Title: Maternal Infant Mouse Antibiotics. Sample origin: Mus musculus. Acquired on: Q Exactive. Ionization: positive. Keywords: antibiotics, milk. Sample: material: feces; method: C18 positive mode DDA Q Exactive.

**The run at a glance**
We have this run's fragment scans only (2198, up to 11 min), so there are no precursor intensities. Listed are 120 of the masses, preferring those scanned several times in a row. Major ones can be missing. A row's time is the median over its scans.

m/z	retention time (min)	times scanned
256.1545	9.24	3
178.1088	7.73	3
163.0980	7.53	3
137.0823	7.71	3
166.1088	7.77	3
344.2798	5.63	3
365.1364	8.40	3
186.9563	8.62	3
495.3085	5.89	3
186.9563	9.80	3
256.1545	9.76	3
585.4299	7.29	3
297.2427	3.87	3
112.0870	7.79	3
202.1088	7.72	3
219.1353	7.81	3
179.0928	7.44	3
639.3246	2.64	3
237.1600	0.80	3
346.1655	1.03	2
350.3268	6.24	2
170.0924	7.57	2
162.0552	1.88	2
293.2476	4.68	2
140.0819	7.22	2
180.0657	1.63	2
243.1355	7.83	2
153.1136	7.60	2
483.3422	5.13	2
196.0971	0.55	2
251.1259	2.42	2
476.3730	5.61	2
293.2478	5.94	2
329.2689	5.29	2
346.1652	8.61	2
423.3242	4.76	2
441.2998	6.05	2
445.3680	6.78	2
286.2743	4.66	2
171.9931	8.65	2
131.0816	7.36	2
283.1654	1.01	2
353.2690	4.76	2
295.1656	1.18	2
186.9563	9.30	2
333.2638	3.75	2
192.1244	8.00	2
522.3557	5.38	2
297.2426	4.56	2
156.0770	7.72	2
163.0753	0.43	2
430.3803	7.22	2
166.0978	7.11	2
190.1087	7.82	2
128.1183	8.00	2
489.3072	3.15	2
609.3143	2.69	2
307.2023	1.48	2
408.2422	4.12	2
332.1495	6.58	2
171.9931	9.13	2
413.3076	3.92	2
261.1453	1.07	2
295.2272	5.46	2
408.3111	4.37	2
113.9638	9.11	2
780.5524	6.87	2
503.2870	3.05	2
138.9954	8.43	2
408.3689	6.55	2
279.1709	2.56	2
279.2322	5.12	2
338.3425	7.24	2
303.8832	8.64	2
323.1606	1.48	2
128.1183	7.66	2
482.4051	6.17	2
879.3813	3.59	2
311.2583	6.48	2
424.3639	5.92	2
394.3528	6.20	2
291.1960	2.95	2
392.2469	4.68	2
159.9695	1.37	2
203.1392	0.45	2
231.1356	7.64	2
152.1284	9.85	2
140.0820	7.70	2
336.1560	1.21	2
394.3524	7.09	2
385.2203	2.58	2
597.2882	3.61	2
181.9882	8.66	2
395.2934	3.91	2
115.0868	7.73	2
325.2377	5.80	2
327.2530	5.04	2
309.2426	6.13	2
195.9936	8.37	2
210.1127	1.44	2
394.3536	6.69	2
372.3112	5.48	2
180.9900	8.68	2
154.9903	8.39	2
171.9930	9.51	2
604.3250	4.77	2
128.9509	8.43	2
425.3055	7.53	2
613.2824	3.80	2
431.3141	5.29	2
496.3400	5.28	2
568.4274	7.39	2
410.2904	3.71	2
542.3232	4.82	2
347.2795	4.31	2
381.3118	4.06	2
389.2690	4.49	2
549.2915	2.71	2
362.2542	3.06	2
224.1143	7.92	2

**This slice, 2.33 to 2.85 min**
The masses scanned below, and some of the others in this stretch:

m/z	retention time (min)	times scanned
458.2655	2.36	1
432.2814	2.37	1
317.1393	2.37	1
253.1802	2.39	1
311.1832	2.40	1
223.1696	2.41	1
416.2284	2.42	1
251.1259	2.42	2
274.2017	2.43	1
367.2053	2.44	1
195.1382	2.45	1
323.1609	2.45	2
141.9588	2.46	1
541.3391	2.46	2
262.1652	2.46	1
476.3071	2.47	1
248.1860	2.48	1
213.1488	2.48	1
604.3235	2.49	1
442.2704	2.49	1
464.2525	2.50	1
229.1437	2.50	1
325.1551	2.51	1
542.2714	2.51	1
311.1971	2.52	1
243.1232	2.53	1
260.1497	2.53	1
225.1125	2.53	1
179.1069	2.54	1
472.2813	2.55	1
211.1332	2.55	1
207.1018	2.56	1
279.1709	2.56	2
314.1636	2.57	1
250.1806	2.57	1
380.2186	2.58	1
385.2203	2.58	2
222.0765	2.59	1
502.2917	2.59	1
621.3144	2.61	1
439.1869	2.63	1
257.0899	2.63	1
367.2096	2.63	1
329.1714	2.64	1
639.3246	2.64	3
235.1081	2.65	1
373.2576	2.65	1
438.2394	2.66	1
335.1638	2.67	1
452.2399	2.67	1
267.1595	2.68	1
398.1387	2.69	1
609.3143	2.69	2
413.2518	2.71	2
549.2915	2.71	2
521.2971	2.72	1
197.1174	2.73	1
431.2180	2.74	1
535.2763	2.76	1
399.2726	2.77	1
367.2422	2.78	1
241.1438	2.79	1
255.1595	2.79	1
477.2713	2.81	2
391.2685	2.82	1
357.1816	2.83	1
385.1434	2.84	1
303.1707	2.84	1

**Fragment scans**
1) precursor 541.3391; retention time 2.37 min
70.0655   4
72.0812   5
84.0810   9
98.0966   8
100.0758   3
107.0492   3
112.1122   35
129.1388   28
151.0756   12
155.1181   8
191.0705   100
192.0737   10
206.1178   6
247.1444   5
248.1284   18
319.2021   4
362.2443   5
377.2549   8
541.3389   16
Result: Ion C30H45N4O5+, likely [M+H]+ of C30H44N4O5; structure open.
Peaks:
  541.3389 C30H45N4O5+ (precursor)
  377.2549 C20H33N4O3+ loss of C10H12O2
  362.2443 C20H32N3O3+ loss of C10H13NO2
  248.1284 C14H18NO3+
  247.1444 C14H19N2O2+
  206.1178 C12H16NO2+
  191.0705 C11H11O3+
  155.1181 C8H15N2O+
  151.0756 C9H11O2+
  129.1388 C7H17N2+
  112.1122 C7H14N+
  98.0966 C6H12N+
  84.0810 C5H10N+
  72.0812 C4H10N+
  70.0655 C4H8N+

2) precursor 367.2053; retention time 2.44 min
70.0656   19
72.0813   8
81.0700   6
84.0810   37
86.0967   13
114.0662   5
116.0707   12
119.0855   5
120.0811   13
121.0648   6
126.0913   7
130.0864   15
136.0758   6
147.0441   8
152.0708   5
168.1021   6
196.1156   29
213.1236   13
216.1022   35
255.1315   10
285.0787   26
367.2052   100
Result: Fragments with one fitting formula: 152.0708 C8H10NO2+, 136.0758 C8H10NO+, 130.0864 C6H12NO2+, 126.0913 C7H12NO+, 121.0648 C8H9O+, 120.0811 C8H10N+, 119.0855 C9H11+, 116.0707 C5H10NO2+, 114.0662 C4H8N3O+, 86.0967 C5H12N+, 84.0810 C5H10N+, 81.0700 C6H9+, 72.0813 C4H10N+, 70.0656 C4H8N+. Tentative formulas, best first: C19H31N2O3S+, score 0.46. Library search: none.

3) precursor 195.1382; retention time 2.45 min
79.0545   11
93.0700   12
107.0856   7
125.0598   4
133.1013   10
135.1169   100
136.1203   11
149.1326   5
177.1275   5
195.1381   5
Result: The ion is C12H19O2+.
Peaks:
  195.1381 C12H19O2+ (precursor)
  177.1275 C12H17O+ loss of H2O
  149.1326 C11H17+ loss of CH2O2
  135.1169 C10H15+ loss of C2H4O2
  133.1013 C10H13+ loss of C2H6O2
  125.0598 C7H9O2+ loss of C5H10
  107.0856 C8H11+ loss of C4H8O2
  93.0700 C7H9+ loss of C5H10O2
  79.0545 C6H7+ loss of C6H12O2

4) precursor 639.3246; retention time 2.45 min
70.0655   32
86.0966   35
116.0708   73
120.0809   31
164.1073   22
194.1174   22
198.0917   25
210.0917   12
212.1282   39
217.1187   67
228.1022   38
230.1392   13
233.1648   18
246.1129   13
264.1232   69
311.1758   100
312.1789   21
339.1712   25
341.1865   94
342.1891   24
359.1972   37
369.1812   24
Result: Ion C30H47N4O11+, likely [M+H]+ of C30H46N4O11; structure open.
Peaks:
  369.1812 C21H25N2O4+
  359.1972 C20H27N2O4+
  341.1865 C20H25N2O3+
  339.1712 C20H23N2O3+
  311.1758 C19H23N2O2+
  264.1232 C14H18NO4+
  246.1129 C14H16NO3+
  233.1648 C14H21N2O+
  230.1392 C11H20NO4+
  228.1022 C14H14NO2+
  217.1187 C9H17N2O4+
  212.1282 C11H18NO3+
  210.0917 C14H12NO+
  198.0917 C13H12NO+
  194.1174 C11H16NO2+
  164.1073 C10H14NO+
  120.0809 C8H10N+
  116.0708 C5H10NO2+
  86.0966 C5H12N+
  70.0655 C4H8N+
Candidates for C30H46N4O11 [M+H]+, with the chance of each:
  CC(C)CC(NC(=O)C(Cc1ccccc1)NCC(=O)C(O)C(O)C(O)CO)C(=O)NC(C(=O)N1CCCC1C(=O)O)C(C)O (in silico): 0.11
  other: 0.89

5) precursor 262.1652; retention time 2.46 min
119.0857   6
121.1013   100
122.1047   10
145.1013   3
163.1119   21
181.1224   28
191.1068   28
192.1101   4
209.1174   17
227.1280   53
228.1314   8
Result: The ion is C12H24NO5+.
Peaks:
  227.1280 C12H19O4+ loss of H2O + NH3
  209.1174 C12H17O3+ loss of 2 H2O + NH3
  191.1068 C12H15O2+
  181.1224 C11H17O2+
  163.1119 C11H15O+
  119.0857 C9H11+

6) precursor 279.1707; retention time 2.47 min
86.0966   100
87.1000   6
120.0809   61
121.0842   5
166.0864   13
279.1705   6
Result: C15H22N2O3, seen as [M+H]+. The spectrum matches H-Leu-Phe-OH, CC(C)CC(N)C(=O)NC(Cc1ccccc1)C(=O)O (MSI level 2). A positional isomer or stereoisomer could give the same spectrum. Class: Carboxylic acids and derivatives.
Peaks:
  279.1705 C15H23N2O3+ (precursor)
  166.0864 C9H12NO2+ loss of C6H11NO
  120.0809 C8H10N+ loss of C7H13NO3
  86.0966 C5H12N+ loss of C10H11NO3

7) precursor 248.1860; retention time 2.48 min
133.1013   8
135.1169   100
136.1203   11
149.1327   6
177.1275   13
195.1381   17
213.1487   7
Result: Ion C12H26NO4+, likely [M+NH4]+ of C12H22O4; structure open.
Peaks:
  213.1487 C12H21O3+ loss of H2O + NH3
  195.1381 C12H19O2+ loss of 2 H2O + NH3
  177.1275 C12H17O+
  149.1327 C11H17+
  135.1169 C10H15+
  133.1013 C10H13+

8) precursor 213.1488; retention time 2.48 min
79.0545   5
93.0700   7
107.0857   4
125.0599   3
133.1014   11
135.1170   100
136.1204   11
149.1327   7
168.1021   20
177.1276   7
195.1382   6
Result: Elutes with scan 7, and the two masses fit one molecule, C12H22O4, as [M+NH4]+ there and [M+H-H2O]+ here. The ion is then C12H21O3+.
Peaks:
  195.1382 C12H19O2+ loss of H2O
  177.1276 C12H17O+ loss of 2 H2O
  149.1327 C11H17+ loss of CH2O2 + H2O
  135.1170 C10H15+ loss of C2H6O3
  133.1014 C10H13+
  93.0700 C7H9+ loss of C5H12O3
  79.0545 C6H7+ loss of C6H14O3

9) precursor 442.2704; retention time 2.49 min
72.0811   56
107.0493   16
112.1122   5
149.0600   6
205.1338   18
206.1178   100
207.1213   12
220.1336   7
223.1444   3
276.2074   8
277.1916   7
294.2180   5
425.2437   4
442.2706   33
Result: Ion C25H36N3O4+, likely [M+H]+ of C25H35N3O4; structure open. Class: Phenols.
Peaks:
  442.2706 C25H36N3O4+ (precursor)
  294.2180 C16H28N3O2+ loss of C9H8O2
  277.1916 C16H25N2O2+ loss of C9H11NO2
  276.2074 C16H26N3O+ loss of C9H10O3
  220.1336 C13H18NO2+
  206.1178 C12H16NO2+
  205.1338 C12H17N2O+
  149.0600 C9H9O2+
  112.1122 C7H14N+
  107.0493 C7H7O+
  72.0811 C4H10N+
Candidates for C25H35N3O4 [M+H]+, with the chance of each:
  NCCCCN(CCCNC(=O)CCc1ccc(O)cc1)C(=O)CCc1ccc(O)cc1 (in silico): 0.17
  O=C(CCc1ccc(O)cc1)NCCCCNCCCNC(=O)CCc1ccc(O)cc1 (in silico): 0.03
  other: 0.80

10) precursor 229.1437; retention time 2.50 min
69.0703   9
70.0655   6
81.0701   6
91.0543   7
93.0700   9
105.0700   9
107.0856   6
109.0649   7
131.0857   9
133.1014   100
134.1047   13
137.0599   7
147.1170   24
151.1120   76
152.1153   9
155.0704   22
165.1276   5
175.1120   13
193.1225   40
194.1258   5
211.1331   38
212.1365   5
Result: Ion C12H21O4+, likely [M+H]+ of C12H20O4; structure open.
Peaks:
  211.1331 C12H19O3+ loss of H2O
  193.1225 C12H17O2+ loss of 2 H2O
  175.1120 C12H15O+ loss of 3 H2O
  165.1276 C11H17O+ loss of CH2O2 + H2O
  155.0704 C8H11O3+ loss of C4H10O
  151.1120 C10H15O+ loss of C2H6O3
  147.1170 C11H15+
  133.1014 C10H13+
  131.0857 C10H11+
  109.0649 C7H9O+ loss of C5H12O3
  107.0856 C8H11+ loss of C4H10O4
  105.0700 C8H9+
  93.0700 C7H9+ loss of C5H12O4
  91.0543 C7H7+
  81.0701 C6H9+ loss of C6H12O4
  69.0703 C5H9+ loss of C7H12O4
Candidates for C12H20O4 [M+H]+, with the chance of each:
  11-hydroxy-9,10-dihydrojasmonic acid, CC(O)CCCC1C(=O)CCC1CC(=O)O: 0.09
  12-hydroxy-9,10-dihydrojasmonic acid, O=C(O)CC1CCC(=O)C1CCCCCO: 0.06
  CCC(O)CCC1C(=O)CCC1CC(=O)O (in silico): 0.03
  other: 0.82

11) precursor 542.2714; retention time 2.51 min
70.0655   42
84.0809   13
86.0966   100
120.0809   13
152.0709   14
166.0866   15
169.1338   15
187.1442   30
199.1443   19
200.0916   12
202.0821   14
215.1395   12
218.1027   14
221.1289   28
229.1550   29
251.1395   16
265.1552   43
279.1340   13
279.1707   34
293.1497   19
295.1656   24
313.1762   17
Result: Ion C25H40N3O10+, likely [M+H]+ of C25H39N3O10; structure open.
Peaks:
  313.1762 C15H25N2O5+
  295.1656 C15H23N2O4+
  293.1497 C15H21N2O4+
  279.1707 C15H23N2O3+
  279.1340 C14H19N2O4+
  265.1552 C14H21N2O3+
  251.1395 C13H19N2O3+
  229.1550 C11H21N2O3+
  221.1289 C12H17N2O2+
  218.1027 C9H16NO5+
  215.1395 C10H19N2O3+
  202.0821 C7H12N3O4+
  200.0916 C9H14NO4+
  199.1443 C10H19N2O2+
  187.1442 C9H19N2O2+
  169.1338 C9H17N2O+
  166.0866 C9H12NO2+
  152.0709 C8H10NO2+
  120.0809 C8H10N+
  86.0966 C5H12N+
  84.0809 C5H10N+
  70.0655 C4H8N+
Candidates for C25H39N3O10 [M+H]+, with the chance of each:
  CC(C)CC(NC(=O)C(NCC(=O)C(O)C(O)C(O)CO)C(C)O)C(=O)NC(Cc1ccccc1)C(=O)O (in silico): 0.16
  CCC(C)C(NC(=O)C(NCC(=O)C(O)C(O)C(O)CO)C(C)O)C(=O)NC(Cc1ccccc1)C(=O)O (in silico): 0.03
  other: 0.81

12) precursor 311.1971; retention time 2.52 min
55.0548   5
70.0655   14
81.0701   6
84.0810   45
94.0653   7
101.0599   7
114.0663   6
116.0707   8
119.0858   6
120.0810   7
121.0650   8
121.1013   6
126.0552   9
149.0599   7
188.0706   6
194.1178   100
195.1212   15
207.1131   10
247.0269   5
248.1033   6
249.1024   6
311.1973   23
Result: Ion formula probably C16H27N2O4+.
Peaks:
  311.1973 C16H27N2O4+ (precursor)
  207.1131 C11H15N2O2+ loss of C5H12O2
  194.1178 C11H16NO2+ loss of C5H11NO2
  149.0599 C9H9O2+ loss of C7H18N2O2
  126.0552 C6H8NO2+ loss of C10H19NO2
  121.0650 C8H9O+ loss of C8H18N2O3
  120.0810 C8H10N+ loss of C8H17NO4
  119.0858 C9H11+ loss of C7H16N2O4
  116.0707 C5H10NO2+ loss of C11H17NO2
  101.0599 C5H9O2+
  94.0653 C6H8N+
  84.0810 C5H10N+
  81.0701 C6H9+
  70.0655 C4H8N+
  55.0548 C4H7+

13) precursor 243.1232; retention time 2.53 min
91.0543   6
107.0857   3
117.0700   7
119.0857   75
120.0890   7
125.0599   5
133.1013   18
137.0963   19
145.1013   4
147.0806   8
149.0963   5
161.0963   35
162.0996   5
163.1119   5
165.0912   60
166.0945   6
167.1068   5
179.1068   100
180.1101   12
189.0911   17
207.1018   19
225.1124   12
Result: The ion is C12H19O5+.
Peaks:
  225.1124 C12H17O4+ loss of H2O
  207.1018 C12H15O3+ loss of 2 H2O
  189.0911 C12H13O2+ loss of 3 H2O
  179.1068 C11H15O2+ loss of CH2O2 + H2O
  167.1068 C10H15O2+ loss of C2H4O3
  165.0912 C10H13O2+ loss of C2H6O3
  163.1119 C11H15O+ loss of CH4O4
  161.0963 C11H13O+
  149.0963 C10H13O+ loss of C2H6O4
  147.0806 C10H11O+
  137.0963 C9H13O+ loss of C3H6O4
  133.1013 C10H13+ loss of C2H6O5
  125.0599 C7H9O2+ loss of C5H10O3
  119.0857 C9H11+ loss of C3H8O5
  117.0700 C9H9+
  91.0543 C7H7+ loss of C5H12O5

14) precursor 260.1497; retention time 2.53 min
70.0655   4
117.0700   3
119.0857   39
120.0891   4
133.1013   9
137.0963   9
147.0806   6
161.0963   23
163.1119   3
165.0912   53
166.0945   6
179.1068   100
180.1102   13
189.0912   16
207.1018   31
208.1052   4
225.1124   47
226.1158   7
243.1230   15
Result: Ion C12H22NO5+, likely [M+NH4]+ of C12H18O5; structure open.
Peaks:
  243.1230 C12H19O5+ loss of NH3
  225.1124 C12H17O4+ loss of H2O + NH3
  207.1018 C12H15O3+ loss of 2 H2O + NH3
  189.0912 C12H13O2+
  179.1068 C11H15O2+
  165.0912 C10H13O2+
  161.0963 C11H13O+
  147.0806 C10H11O+
  137.0963 C9H13O+ loss of C3H9NO4
  133.1013 C10H13+
  119.0857 C9H11+

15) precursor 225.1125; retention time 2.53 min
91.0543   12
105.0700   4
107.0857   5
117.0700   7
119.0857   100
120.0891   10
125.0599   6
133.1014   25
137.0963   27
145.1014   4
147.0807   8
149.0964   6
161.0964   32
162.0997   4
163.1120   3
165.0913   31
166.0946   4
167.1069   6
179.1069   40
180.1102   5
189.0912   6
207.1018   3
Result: Appears at about the same time as scan 14, and together they fit one molecule, C12H18O5, as [M+NH4]+ there and [M+H-H2O]+ here. That would make the ion C12H17O4+.
Peaks:
  189.0912 C12H13O2+ loss of 2 H2O
  179.1069 C11H15O2+ loss of CH2O2
  167.1069 C10H15O2+ loss of C2H2O2
  165.0913 C10H13O2+ loss of C2H4O2
  161.0964 C11H13O+ loss of CH2O2 + H2O
  149.0964 C10H13O+ loss of C2H4O3
  147.0807 C10H11O+ loss of C2H6O3
  137.0963 C9H13O+ loss of C3H4O3
  133.1014 C10H13+ loss of C2H4O4
  125.0599 C7H9O2+ loss of C5H8O2
  119.0857 C9H11+ loss of C3H6O4
  117.0700 C9H9+ loss of C3H8O4
  107.0857 C8H11+ loss of C4H6O4
  91.0543 C7H7+ loss of C5H10O4

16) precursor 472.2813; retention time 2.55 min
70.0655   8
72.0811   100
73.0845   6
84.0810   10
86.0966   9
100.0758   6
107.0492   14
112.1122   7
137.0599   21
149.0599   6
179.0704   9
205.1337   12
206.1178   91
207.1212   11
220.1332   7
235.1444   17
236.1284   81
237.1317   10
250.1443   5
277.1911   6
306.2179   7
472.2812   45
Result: Ion C26H38N3O5+, likely [M+H]+ of C26H37N3O5; structure open. Class: Phenols.
Peaks:
  472.2812 C26H38N3O5+ (precursor)
  306.2179 C17H28N3O2+ loss of C9H10O3
  277.1911 C16H25N2O2+ loss of C10H13NO3
  250.1443 C14H20NO3+
  236.1284 C13H18NO3+
  235.1444 C13H19N2O2+
  220.1332 C13H18NO2+
  206.1178 C12H16NO2+
  205.1337 C12H17N2O+
  179.0704 C10H11O3+
  149.0599 C9H9O2+
  137.0599 C8H9O2+
  112.1122 C7H14N+
  107.0492 C7H7O+
  100.0758 C5H10NO+
  86.0966 C5H12N+
  84.0810 C5H10N+
  72.0811 C4H10N+
  70.0655 C4H8N+
Candidates for C26H37N3O5 [M+H]+, with the chance of each:
  COc1cc(CCC(=O)NCCCN(CCCCN)C(=O)CCc2ccc(O)cc2)ccc1O (in silico): 0.12
  COc1cc(CCC(=O)N(CCCCN)CCCNC(=O)CCc2ccc(O)cc2)ccc1O (in silico): 0.05
  other: 0.83

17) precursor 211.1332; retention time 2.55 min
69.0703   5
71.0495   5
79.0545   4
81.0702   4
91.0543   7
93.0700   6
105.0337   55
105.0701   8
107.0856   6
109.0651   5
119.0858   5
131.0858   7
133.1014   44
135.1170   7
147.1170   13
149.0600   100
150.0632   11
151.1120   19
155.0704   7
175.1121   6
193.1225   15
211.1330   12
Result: Appears at about the same time as scan 10, and the two masses fit one molecule, C12H20O4, as [M+H]+ there and [M+H-H2O]+ here. So this ion is probably C12H19O3+.
Peaks:
  211.1330 C12H19O3+ (precursor)
  193.1225 C12H17O2+ loss of H2O
  175.1121 C12H15O+ loss of 2 H2O
  155.0704 C8H11O3+ loss of C4H8
  151.1120 C10H15O+ loss of C2H4O2
  149.0600 C9H9O2+
  147.1170 C11H15+ loss of CH2O2 + H2O
  135.1170 C10H15+ loss of C2H4O3
  133.1014 C10H13+ loss of C2H6O3
  131.0858 C10H11+
  119.0858 C9H11+ loss of C3H8O3
  109.0651 C7H9O+ loss of C5H10O2
  107.0856 C8H11+ loss of C4H8O3
  105.0701 C8H9+ loss of C4H10O3
  105.0337 C7H5O+
  93.0700 C7H9+ loss of C5H10O3
  91.0543 C7H7+ loss of C5H12O3
  81.0702 C6H9+ loss of C6H10O3
  79.0545 C6H7+ loss of C6H12O3
  71.0495 C4H7O+ loss of C8H12O2
  69.0703 C5H9+ loss of C7H10O3

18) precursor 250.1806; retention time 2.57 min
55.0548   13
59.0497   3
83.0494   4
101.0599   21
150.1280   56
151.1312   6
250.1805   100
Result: The ion is C15H24NO2+.
Peaks:
  250.1805 C15H24NO2+ (precursor)
  150.1280 C10H16N+ loss of C5H8O2
  101.0599 C5H9O2+ loss of C10H15N
  83.0494 C5H7O+ loss of C10H17NO
  59.0497 C3H7O+ loss of C12H17NO
  55.0548 C4H7+ loss of C11H17NO2

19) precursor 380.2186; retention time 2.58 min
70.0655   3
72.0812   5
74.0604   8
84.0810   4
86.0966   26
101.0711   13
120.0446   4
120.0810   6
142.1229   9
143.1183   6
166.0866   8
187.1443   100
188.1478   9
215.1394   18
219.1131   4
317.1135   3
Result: Ion C19H30N3O5+, likely [M+H]+ of C19H29N3O5; structure open. Class: Polypeptides.
Peaks:
  219.1131 C12H15N2O2+ loss of C7H15NO3
  215.1394 C10H19N2O3+ loss of C9H11NO2
  187.1443 C9H19N2O2+ loss of C10H11NO3
  166.0866 C9H12NO2+
  143.1183 C7H15N2O+
  142.1229 C8H16NO+
  120.0810 C8H10N+
  120.0446 C7H6NO+
  101.0711 C4H9N2O+
  86.0966 C5H12N+
  84.0810 C5H10N+
  74.0604 C3H8NO+
  72.0812 C4H10N+
Candidates for C19H29N3O5 [M+H]+, with the chance of each:
  Thr-Ile-Phe, CCC(C)C(NC(=O)C(N)C(C)O)C(=O)NC(Cc1ccccc1)C(=O)O: 0.44
  Thr-Leu-Phe, CC(C)CC(NC(=O)C(N)C(C)O)C(=O)NC(Cc1ccccc1)C(=O)O: 0.07
  other: 0.49

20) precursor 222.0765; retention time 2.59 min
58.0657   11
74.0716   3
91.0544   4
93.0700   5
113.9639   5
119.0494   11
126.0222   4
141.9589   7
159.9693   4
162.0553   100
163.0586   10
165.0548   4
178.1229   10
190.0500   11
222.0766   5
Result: Ion C11H12NO4+, likely [M+H]+ of C11H11NO4; structure open.
Peaks:
  222.0766 C11H12NO4+ (precursor)
  190.0500 C10H8NO3+ loss of CH4O
  162.0553 C9H8NO2+ loss of C2H4O2
  119.0494 C8H7O+ loss of C3H5NO3
  93.0700 C7H9+ loss of C4H3NO4
  58.0657 C3H8N+ loss of C8H4O4

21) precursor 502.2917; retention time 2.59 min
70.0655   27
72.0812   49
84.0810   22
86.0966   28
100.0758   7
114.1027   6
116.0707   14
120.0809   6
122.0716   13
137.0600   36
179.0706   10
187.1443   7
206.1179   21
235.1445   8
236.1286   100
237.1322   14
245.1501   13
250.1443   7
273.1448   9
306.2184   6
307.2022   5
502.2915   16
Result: Ion C27H40N3O6+, likely [M+H]+ of C27H39N3O6; structure open. Class: Phenols.
Peaks:
  502.2915 C27H40N3O6+ (precursor)
  307.2022 C17H27N2O3+ loss of C10H13NO3
  306.2184 C17H28N3O2+ loss of C10H12O4
  273.1448 C12H21N2O5+
  250.1443 C14H20NO3+
  245.1501 C11H21N2O4+
  236.1286 C13H18NO3+
  235.1445 C13H19N2O2+
  206.1179 C12H16NO2+
  187.1443 C9H19N2O2+
  179.0706 C10H11O3+
  137.0600 C8H9O2+
  122.0716 C6H8N3+
  120.0809 C8H10N+
  116.0707 C5H10NO2+
  114.1027 C5H12N3+
  100.0758 C5H10NO+
  86.0966 C5H12N+
  84.0810 C5H10N+
  72.0812 C4H10N+
  70.0655 C4H8N+
Candidates for C27H39N3O6 [M+H]+, with the chance of each:
  COc1cc(CCC(=O)NCCCCNCCCNC(=O)CCc2ccc(O)c(OC)c2)ccc1O (in silico): 0.06
  COc1cc(CCC(=O)NCCCN(CCCCN)C(=O)CCc2ccc(O)c(OC)c2)ccc1O (in silico): 0.05
  other: 0.89

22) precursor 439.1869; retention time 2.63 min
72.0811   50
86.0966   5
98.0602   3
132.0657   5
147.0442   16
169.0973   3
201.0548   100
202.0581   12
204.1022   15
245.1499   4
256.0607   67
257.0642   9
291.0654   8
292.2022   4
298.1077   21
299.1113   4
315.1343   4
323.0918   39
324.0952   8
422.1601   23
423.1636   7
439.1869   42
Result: Ion formula probably C24H27N2O6+.
Peaks:
  439.1869 C24H27N2O6+ (precursor)
  422.1601 C24H24NO6+ loss of NH3
  323.0918 C19H15O5+ loss of C5H12N2O
  315.1343 C17H19N2O4+ loss of C7H8O2
  298.1077 C17H16NO4+ loss of C7H11NO2
  291.0654 C18H11O4+ loss of C6H16N2O2
  256.0607 C14H10NO4+ loss of C10H17NO2
  204.1022 C12H14NO2+
  201.0548 C12H9O3+
  147.0442 C9H7O2+
  132.0657 C5H10NO3+
  86.0966 C5H12N+
  72.0811 C4H10N+

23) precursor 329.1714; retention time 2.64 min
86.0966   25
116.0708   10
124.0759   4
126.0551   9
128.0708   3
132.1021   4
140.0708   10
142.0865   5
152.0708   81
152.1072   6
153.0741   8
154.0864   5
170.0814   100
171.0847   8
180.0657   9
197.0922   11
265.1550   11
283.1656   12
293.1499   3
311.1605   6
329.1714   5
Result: Ion C15H25N2O6+, likely [M+H]+ of C15H24N2O6; structure open. Class: Carboxylic acids and derivatives.
Peaks:
  329.1714 C15H25N2O6+ (precursor)
  311.1605 C15H23N2O5+ loss of H2O
  283.1656 C14H23N2O4+ loss of CH2O2
  265.1550 C14H21N2O3+ loss of CH2O2 + H2O
  197.0922 C9H13N2O3+ loss of C6H12O3
  180.0657 C9H10NO3+ loss of C6H15NO3
  170.0814 C8H12NO3+ loss of C7H13NO3
  154.0864 C8H12NO2+ loss of C7H13NO4
  152.1072 C9H14NO+ loss of C6H11NO5
  152.0708 C8H10NO2+ loss of C7H15NO4
  142.0865 C7H12NO2+ loss of C8H13NO4
  140.0708 C7H10NO2+ loss of C8H15NO4
  132.1021 C6H14NO2+ loss of C9H11NO4
  126.0551 C6H8NO2+
  116.0708 C5H10NO2+
  86.0966 C5H12N+

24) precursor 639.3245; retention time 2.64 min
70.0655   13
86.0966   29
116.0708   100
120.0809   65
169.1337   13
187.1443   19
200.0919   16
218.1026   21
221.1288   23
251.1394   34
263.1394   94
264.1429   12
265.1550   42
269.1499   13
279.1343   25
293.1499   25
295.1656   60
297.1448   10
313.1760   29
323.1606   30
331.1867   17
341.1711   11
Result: Ion C30H47N4O11+, likely [M+H]+ of C30H46N4O11; structure open. Class: Carboxylic acids and derivatives.
Peaks:
  341.1711 C16H25N2O6+
  331.1867 C15H27N2O6+
  323.1606 C16H23N2O5+
  313.1760 C15H25N2O5+
  297.1448 C14H21N2O5+
  295.1656 C15H23N2O4+
  293.1499 C15H21N2O4+
  279.1343 C14H19N2O4+
  269.1499 C13H21N2O4+
  265.1550 C14H21N2O3+
  263.1394 C14H19N2O3+
  251.1394 C13H19N2O3+
  221.1288 C12H17N2O2+
  218.1026 C9H16NO5+
  200.0919 C9H14NO4+
  187.1443 C9H19N2O2+
  169.1337 C9H17N2O+
  120.0809 C8H10N+
  116.0708 C5H10NO2+
  86.0966 C5H12N+
  70.0655 C4H8N+
Candidates for C30H46N4O11 [M+H]+, with the chance of each:
  CC(C)CC(NC(=O)C(NCC(=O)C(O)C(O)C(O)CO)C(C)O)C(=O)NC(Cc1ccccc1)C(=O)N1CCCC1C(=O)O (in silico): 0.18
  other: 0.82

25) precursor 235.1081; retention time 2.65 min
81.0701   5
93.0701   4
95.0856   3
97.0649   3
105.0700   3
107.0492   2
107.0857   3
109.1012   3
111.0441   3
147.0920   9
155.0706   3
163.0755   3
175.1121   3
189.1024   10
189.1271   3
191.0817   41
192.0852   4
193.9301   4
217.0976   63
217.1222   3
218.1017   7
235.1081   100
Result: The ion is C12H15N2O3+.
Peaks:
  235.1081 C12H15N2O3+ (precursor)
  217.0976 C12H13N2O2+ loss of H2O
  191.0817 C10H11N2O2+ loss of C2H4O
  189.1024 C11H13N2O+ loss of CH2O2
  163.0755 C10H11O2+ loss of C2H4N2O
  155.0706 C8H11O3+ loss of C4H4N2
  147.0920 C9H11N2+ loss of C3H4O3
  111.0441 C6H7O2+ loss of C6H8N2O
  109.1012 C8H13+ loss of C4H2N2O3
  107.0857 C8H11+ loss of C4H4N2O3
  105.0700 C8H9+ loss of C4H6N2O3
  97.0649 C6H9O+ loss of C6H6N2O2
  95.0856 C7H11+ loss of C5H4N2O3
  93.0701 C7H9+ loss of C5H6N2O3
  81.0701 C6H9+ loss of C6H6N2O3

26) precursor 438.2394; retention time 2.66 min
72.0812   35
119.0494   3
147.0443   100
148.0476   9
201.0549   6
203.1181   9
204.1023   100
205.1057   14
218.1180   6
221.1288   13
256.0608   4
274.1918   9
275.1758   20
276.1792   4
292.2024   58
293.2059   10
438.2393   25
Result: Tentative: Dicoumaroyl Spermidine (C25H31N3O4, [M+H]+), O=C(C=Cc1ccc(O)cc1)NCCCCNCCCNC(=O)C=Cc1ccc(O)cc1, or a close isomer. (Benzenoids > Benzene and substituted derivatives).
Peaks:
  438.2393 C25H32N3O4+ (precursor)
  292.2024 C16H26N3O2+ loss of C9H6O2
  275.1758 C16H23N2O2+ loss of C9H9NO2
  274.1918 C16H24N3O+ loss of C9H8O3
  221.1288 C12H17N2O2+
  204.1023 C12H14NO2+
  203.1181 C12H15N2O+
  147.0443 C9H7O2+
  119.0494 C8H7O+
  72.0812 C4H10N+

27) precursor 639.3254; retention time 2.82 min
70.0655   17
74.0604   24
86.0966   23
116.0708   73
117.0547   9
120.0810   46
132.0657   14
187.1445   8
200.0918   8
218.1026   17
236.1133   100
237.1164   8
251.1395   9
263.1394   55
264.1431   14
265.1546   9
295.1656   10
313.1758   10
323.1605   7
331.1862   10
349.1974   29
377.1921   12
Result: Ion C30H47N4O11+, likely [M+H]+ of C30H46N4O11; structure open. Class: Carboxylic acids and derivatives.
Peaks:
  377.1921 C16H29N2O8+
  349.1974 C15H29N2O7+
  331.1862 C15H27N2O6+
  323.1605 C16H23N2O5+
  313.1758 C15H25N2O5+
  295.1656 C15H23N2O4+
  265.1546 C14H21N2O3+
  263.1394 C14H19N2O3+
  251.1395 C13H19N2O3+
  236.1133 C9H18NO6+
  218.1026 C9H16NO5+
  200.0918 C9H14NO4+
  187.1445 C9H19N2O2+
  132.0657 C5H10NO3+
  120.0810 C8H10N+
  117.0547 C5H9O3+
  116.0708 C5H10NO2+
  86.0966 C5H12N+
  74.0604 C3H8NO+
  70.0655 C4H8N+
Candidates for C30H46N4O11 [M+H]+, with the chance of each:
  CC(C)CC(NC(=O)C(NCC(=O)C(O)C(O)C(O)CO)C(C)O)C(=O)NC(Cc1ccccc1)C(=O)N1CCCC1C(=O)O (in silico): 0.07
  CCC(C)C(NC(=O)C(NCC(=O)C(O)C(O)C(O)CO)C(C)O)C(=O)NC(Cc1ccccc1)C(=O)N1CCCC1C(=O)O (in silico): 0.07
  other: 0.86

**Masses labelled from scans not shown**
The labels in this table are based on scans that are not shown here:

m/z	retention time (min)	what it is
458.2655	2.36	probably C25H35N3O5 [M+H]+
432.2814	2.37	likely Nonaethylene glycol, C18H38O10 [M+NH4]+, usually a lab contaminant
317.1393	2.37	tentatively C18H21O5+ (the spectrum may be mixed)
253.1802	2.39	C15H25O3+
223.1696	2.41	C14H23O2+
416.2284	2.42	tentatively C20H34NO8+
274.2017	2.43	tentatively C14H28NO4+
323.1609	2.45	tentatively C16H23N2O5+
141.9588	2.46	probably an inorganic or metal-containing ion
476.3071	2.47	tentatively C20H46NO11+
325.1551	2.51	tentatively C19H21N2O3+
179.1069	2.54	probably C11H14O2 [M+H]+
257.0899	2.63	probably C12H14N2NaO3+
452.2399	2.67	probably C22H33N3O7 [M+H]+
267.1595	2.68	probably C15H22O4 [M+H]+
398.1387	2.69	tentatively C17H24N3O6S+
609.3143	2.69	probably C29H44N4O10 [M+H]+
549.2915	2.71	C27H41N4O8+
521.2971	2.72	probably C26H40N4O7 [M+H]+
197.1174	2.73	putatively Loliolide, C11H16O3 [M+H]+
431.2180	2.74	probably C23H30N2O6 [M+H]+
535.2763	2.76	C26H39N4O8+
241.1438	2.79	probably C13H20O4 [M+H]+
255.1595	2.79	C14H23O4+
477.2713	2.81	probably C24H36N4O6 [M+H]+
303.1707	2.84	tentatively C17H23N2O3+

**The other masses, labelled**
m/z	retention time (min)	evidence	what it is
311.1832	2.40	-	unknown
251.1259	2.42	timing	probably [M+Na]+ of the molecule that gives 229.1437 (C12H20O4)
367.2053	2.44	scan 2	unknown
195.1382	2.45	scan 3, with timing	probably [M+H-2H2O]+ of the molecule that gives 248.1860 (C12H22O4)
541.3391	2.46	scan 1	probably C30H44N4O5 [M+H]+
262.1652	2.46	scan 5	C12H24NO5+
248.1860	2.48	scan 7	probably C12H22O4 [M+NH4]+
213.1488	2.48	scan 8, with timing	probably [M+H-H2O]+ of the molecule that gives 248.1860 (C12H22O4)
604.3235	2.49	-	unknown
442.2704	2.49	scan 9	probably C25H35N3O4 [M+H]+
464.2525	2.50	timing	probably [M+Na]+ of the molecule that gives 442.2704 (C25H35N3O4)
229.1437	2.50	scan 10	probably C12H20O4 [M+H]+
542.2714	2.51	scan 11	probably C25H39N3O10 [M+H]+
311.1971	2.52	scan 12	tentatively C16H27N2O4+
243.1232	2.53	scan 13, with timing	probably [M+H]+ of the molecule that gives 260.1497 (C12H18O5)
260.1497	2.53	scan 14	probably C12H18O5 [M+NH4]+
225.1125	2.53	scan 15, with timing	probably [M+H-H2O]+ of the molecule that gives 260.1497 (C12H18O5)
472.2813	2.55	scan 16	probably C26H37N3O5 [M+H]+
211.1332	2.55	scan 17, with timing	probably [M+H-H2O]+ of the molecule that gives 229.1437 (C12H20O4)
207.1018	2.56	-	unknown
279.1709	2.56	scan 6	putatively H-Leu-Phe-OH or an isomer, C15H22N2O3 [M+H]+
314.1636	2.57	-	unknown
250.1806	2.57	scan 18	C15H24NO2+
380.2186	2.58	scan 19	probably C19H29N3O5 [M+H]+
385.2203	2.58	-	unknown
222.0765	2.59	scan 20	probably C11H11NO4 [M+H]+
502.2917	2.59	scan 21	probably C27H39N3O6 [M+H]+
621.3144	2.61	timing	probably [M+H-H2O]+ of the molecule that gives 639.3246 (C30H46N4O11)
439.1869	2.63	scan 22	tentatively C24H27N2O6+
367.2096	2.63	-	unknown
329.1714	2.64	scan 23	probably C15H24N2O6 [M+H]+
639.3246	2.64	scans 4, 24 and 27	probably C30H46N4O11 [M+H]+
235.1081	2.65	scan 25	C12H15N2O3+
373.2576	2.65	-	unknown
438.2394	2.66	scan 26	tentatively Dicoumaroyl Spermidine or an isomer, C25H31N3O4 [M+H]+
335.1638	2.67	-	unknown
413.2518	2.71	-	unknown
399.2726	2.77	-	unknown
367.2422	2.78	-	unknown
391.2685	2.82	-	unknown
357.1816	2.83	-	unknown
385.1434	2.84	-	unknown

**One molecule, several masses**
- At 2.48 min, 3 masses probably come from one molecule, C12H22O4: 248.1860 [M+NH4]+, 213.1488 [M+H-H2O]+ and 195.1382 [M+H-2H2O]+.
- At 2.49 min, 2 masses probably come from one molecule, C25H35N3O4: 442.2704 [M+H]+ and 464.2525 [M+Na]+.
- At 2.50 min, 3 masses probably come from one molecule, C12H20O4: 229.1437 [M+H]+, 251.1259 [M+Na]+ and 211.1332 [M+H-H2O]+.
- At 2.53 min, 3 masses probably come from one molecule, C12H18O5: 260.1497 [M+NH4]+, 243.1232 [M+H]+ and 225.1125 [M+H-H2O]+.
- At 2.64 min, 2 masses probably come from one molecule, C30H46N4O11: 639.3246 [M+H]+ and 621.3144 [M+H-H2O]+.